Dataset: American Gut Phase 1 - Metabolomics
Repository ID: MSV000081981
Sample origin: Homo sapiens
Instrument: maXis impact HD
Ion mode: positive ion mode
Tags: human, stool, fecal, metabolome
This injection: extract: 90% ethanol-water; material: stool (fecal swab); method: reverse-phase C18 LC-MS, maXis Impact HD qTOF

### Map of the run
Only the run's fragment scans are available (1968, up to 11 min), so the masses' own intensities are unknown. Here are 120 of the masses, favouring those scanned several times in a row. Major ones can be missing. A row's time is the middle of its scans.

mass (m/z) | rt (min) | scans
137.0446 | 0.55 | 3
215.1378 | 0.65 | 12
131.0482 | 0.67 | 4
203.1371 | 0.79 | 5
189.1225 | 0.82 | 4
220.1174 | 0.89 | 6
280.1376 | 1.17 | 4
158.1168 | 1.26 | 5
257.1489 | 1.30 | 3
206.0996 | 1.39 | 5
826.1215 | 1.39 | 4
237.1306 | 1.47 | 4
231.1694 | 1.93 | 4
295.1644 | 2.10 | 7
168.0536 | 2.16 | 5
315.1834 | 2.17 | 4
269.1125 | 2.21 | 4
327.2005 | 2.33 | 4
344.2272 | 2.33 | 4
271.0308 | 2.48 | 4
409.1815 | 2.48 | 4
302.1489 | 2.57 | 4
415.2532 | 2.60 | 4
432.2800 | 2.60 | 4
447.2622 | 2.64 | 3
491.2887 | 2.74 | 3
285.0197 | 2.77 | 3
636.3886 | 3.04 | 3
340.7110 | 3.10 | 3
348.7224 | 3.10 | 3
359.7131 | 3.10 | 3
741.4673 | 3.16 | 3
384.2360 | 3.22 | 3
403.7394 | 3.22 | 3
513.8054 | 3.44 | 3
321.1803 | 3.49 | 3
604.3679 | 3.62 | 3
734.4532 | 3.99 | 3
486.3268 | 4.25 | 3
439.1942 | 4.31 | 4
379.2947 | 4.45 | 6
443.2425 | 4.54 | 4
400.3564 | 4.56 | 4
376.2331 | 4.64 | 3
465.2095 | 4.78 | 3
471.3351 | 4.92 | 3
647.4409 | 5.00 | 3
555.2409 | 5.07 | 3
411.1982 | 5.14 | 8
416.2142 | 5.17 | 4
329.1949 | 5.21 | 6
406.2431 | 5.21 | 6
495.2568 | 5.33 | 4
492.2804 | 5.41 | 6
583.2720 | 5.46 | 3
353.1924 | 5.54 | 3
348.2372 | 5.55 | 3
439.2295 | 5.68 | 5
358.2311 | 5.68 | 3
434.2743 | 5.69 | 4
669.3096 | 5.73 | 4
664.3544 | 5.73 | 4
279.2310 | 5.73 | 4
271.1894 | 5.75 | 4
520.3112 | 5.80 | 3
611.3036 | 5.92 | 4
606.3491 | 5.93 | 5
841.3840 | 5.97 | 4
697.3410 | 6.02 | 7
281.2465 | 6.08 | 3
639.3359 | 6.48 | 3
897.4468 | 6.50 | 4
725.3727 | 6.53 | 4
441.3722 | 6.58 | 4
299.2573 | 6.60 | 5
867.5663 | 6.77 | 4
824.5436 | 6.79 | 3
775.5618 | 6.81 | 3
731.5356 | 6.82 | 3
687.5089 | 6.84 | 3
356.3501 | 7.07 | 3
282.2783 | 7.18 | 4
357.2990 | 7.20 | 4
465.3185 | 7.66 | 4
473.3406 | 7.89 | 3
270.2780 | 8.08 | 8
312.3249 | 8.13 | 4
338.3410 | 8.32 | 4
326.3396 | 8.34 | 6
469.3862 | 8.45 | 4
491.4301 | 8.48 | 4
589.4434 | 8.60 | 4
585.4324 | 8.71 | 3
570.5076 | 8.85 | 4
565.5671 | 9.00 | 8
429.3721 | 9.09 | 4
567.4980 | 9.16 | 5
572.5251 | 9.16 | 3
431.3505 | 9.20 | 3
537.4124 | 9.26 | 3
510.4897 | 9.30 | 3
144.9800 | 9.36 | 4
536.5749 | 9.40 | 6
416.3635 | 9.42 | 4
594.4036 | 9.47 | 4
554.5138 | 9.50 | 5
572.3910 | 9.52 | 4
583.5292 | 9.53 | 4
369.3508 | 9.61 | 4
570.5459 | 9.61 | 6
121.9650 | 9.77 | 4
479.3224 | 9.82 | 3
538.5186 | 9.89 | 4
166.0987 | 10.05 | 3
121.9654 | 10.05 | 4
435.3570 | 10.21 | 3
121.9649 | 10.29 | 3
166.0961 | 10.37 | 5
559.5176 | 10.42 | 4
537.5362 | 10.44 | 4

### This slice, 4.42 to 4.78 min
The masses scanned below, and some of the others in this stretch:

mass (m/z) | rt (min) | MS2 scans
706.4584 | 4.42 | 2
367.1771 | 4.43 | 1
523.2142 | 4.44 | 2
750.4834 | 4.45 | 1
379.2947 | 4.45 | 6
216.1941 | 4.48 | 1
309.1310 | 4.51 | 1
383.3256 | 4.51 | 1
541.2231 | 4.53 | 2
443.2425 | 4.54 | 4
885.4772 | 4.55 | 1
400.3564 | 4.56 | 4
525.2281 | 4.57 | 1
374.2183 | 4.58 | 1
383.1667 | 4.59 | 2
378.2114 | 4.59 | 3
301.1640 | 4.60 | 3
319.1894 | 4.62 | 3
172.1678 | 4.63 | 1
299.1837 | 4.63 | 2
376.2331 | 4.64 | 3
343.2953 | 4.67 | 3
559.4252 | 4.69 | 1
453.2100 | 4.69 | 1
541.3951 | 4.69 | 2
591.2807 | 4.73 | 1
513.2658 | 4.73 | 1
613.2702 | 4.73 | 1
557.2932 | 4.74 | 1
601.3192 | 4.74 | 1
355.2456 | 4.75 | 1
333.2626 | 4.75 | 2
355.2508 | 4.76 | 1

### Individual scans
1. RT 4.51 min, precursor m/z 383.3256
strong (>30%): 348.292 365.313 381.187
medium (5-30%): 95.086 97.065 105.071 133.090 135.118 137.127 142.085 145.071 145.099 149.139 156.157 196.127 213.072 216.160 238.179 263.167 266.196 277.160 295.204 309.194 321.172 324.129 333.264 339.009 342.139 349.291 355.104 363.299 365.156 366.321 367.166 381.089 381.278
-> Tentative composition C22H43N2O3+.

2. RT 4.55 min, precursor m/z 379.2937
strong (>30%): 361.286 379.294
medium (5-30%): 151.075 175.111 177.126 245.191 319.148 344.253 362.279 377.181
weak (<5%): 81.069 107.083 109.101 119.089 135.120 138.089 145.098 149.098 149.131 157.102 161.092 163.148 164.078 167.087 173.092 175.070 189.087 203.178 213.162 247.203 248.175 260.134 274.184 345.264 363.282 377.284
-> Composition C22H39N2O3+; not identified further. This scan alone may not settle the call.

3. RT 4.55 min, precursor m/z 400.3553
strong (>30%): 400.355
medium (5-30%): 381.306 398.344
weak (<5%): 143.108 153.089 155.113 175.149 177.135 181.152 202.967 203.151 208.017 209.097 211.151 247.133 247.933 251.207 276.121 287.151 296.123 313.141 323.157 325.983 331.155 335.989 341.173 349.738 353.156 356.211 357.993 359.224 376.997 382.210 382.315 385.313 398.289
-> Composition C27H46NO+; not identified further. This scan alone may not settle the call.

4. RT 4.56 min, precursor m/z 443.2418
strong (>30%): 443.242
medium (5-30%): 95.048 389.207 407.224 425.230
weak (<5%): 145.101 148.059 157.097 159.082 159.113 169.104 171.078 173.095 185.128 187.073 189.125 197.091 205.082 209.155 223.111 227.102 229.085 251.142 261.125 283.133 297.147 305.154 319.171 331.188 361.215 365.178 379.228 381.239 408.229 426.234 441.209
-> Ion C26H35O6+, likely [M+H]+ of C26H34O6; structure open.

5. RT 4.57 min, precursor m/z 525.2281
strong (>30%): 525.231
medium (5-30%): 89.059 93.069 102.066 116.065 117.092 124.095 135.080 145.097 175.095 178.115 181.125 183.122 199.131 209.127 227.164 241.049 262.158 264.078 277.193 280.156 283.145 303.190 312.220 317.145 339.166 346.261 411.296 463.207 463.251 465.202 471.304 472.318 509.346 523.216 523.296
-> Tentative composition C24H38NaO11+. This scan alone may not settle the call.

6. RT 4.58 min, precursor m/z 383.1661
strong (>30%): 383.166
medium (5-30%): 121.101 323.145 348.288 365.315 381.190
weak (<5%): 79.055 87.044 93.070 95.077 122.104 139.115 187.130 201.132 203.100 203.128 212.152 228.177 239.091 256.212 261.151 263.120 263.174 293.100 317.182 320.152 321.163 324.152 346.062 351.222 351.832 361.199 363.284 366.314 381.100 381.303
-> Tentative composition C17H28NaO8+. This scan alone may not settle the call.

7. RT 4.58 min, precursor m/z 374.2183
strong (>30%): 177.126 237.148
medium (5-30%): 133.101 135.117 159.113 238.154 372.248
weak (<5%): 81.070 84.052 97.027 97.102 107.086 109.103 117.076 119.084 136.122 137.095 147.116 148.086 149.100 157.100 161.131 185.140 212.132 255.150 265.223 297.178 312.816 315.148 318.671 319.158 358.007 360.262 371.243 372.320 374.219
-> Ion C18H32NO7+, likely [M+NH4]+ of C18H28O7; structure open.
Assigned peaks:
374.219: precursor
238.154: C14H22O3+•
237.148: C14H21O3+
177.126: C12H17O+
137.095: C9H13O+
135.117: C10H15+
133.101: C10H13+
119.084: C9H11+

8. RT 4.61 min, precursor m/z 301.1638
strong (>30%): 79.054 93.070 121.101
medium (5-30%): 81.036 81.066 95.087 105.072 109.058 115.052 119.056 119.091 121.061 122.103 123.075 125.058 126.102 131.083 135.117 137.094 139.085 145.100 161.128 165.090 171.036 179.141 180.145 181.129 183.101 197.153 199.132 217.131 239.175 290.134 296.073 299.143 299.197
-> Tentative composition C15H25O6+.
Assigned peaks:
199.132: C11H19O3+
197.153: C12H21O2+
183.101: C10H15O3+
165.090: C10H13O2+
145.100: C11H13+
135.117: C10H15+
125.058: C7H9O2+
121.101: C9H13+
93.070: C7H9+
79.054: C6H7+

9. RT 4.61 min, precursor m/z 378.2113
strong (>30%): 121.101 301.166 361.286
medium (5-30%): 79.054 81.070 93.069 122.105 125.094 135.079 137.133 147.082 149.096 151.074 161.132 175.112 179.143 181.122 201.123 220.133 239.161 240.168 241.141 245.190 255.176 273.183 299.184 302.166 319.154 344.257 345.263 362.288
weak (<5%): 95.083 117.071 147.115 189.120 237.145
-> Tentative composition C17H32NO8+. This scan alone may not settle the call.
Assigned peaks:
299.184: C16H27O5+ loss of CH5NO3
241.141: C13H21O4+
239.161: C14H23O3+
181.122: C11H17O2+
179.143: C12H19O+
161.132: C12H17+
151.074: C9H11O2+
149.096: C10H13O+
147.115: C11H15+
137.133: C10H17+
135.079: C9H11O+
125.094: C8H13O+
121.101: C9H13+
93.069: C7H9+
81.070: C6H9+
79.054: C6H7+
Possible structures for C17H28O8 [M+NH4]+ (probability):
C=CC(C)(CCC=C(C)C(=O)OC)OC1OC(CO)C(O)C(O)C1O, p=0.10
[5-acetyloxy-3,3-bis(2-acetyloxyethyl)pentyl] acetate, CC(=O)OCCC(CCOC(C)=O)(CCOC(C)=O)CCOC(C)=O, p=0.03
none of these, p=0.87

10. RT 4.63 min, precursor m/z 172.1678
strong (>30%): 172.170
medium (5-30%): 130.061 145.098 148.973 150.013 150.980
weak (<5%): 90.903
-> Tentative composition C10H22NO+. This scan alone may not settle the call.

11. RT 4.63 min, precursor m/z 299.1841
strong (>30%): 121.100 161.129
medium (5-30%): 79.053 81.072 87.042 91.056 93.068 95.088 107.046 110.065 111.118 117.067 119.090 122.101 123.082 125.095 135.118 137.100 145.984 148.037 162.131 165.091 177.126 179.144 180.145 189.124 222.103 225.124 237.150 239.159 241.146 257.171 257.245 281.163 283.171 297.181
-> Tentative composition C16H27O5+.

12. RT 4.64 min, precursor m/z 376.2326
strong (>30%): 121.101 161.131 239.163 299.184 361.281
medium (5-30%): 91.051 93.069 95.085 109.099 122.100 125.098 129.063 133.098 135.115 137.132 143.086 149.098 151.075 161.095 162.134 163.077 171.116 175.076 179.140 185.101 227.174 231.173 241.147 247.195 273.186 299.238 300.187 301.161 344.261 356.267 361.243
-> Ion C18H34NO7+, likely [M+NH4]+ of C18H30O7; structure open. This scan alone may not settle the call.
Assigned peaks:
299.184: C16H27O5+ loss of C2H7NO2
239.163: C14H23O3+
231.173: C16H23O+
171.116: C13H15+
161.131: C12H17+
161.095: C11H13O+
151.075: C9H11O2+
143.086: C11H11+
137.132: C10H17+
121.101: C9H13+
109.099: C8H13+
95.085: C7H11+
93.069: C7H9+

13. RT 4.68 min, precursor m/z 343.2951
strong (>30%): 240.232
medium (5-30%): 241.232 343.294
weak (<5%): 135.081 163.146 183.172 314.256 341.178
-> Composition C19H39N2O3+; not identified further. Class: Carboxylic acids and derivatives. This scan alone may not settle the call.
Assigned peaks:
343.294: precursor
240.232: C15H30NO+

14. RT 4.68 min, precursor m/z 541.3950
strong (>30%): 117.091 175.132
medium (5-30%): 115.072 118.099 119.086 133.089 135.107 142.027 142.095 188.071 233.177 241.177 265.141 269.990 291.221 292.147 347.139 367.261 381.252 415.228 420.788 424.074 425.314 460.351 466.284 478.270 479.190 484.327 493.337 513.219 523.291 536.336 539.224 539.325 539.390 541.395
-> [M+H]+ of C27H56O10, probably PPG (9), CC(O)COC(C)COC(C)COC(C)COC(C)COC(C)COC(C)COC(C)COC(C)CO.
Assigned peaks:
541.395: precursor
493.337: C25H49O9+
265.141: C15H21O4+
175.132: C9H19O3+
119.086: C9H11+
117.091: C6H13O2+
Possible structures for C27H56O10 [M+H]+ (probability):
PPG (9), CC(O)COC(C)COC(C)COC(C)COC(C)COC(C)COC(C)COC(C)COC(C)CO, p=0.83
none of these, p=0.17

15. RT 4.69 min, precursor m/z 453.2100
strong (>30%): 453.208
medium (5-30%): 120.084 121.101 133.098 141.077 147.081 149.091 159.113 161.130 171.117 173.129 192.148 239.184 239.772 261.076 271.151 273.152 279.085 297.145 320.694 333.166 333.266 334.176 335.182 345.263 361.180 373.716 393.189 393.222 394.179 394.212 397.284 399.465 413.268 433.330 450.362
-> Tentative composition C21H34NaO9+. This scan alone may not settle the call.

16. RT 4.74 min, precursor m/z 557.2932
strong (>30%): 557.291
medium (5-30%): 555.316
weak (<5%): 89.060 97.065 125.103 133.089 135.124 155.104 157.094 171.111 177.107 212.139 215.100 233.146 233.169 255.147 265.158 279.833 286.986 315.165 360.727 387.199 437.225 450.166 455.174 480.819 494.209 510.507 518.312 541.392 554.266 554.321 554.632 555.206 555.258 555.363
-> Fragments with one fitting formula: 97.065 C6H9O+, 89.060 C4H9O2+.

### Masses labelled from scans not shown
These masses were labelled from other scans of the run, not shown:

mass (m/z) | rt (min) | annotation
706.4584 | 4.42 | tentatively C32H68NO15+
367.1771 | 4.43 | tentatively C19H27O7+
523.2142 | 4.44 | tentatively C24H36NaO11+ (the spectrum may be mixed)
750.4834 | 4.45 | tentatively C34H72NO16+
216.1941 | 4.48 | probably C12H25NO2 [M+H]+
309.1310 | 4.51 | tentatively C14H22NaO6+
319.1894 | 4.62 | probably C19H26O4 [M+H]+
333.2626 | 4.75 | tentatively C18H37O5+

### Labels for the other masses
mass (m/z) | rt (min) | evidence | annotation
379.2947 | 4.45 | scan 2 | probably C22H39N2O3+
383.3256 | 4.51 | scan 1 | tentatively C22H43N2O3+
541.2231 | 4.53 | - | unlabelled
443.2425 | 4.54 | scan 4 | probably C26H34O6 [M+H]+
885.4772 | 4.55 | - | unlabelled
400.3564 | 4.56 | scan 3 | probably C27H46NO+
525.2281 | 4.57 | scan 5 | tentatively C24H38NaO11+
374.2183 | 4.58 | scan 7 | probably C18H28O7 [M+NH4]+
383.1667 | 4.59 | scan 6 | tentatively C17H28NaO8+
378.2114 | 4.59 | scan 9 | tentatively C17H32NO8+
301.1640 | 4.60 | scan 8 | tentatively C15H25O6+
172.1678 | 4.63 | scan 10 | tentatively C10H22NO+
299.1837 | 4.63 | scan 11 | tentatively C16H27O5+
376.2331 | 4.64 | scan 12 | probably C18H30O7 [M+NH4]+
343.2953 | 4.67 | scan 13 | probably C19H39N2O3+
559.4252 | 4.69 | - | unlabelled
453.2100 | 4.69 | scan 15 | tentatively C21H34NaO9+
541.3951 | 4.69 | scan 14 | likely PPG (9), C27H56O10 [M+H]+, usually a lab contaminant
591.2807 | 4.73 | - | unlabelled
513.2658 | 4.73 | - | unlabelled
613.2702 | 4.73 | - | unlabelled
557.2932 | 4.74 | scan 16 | unlabelled
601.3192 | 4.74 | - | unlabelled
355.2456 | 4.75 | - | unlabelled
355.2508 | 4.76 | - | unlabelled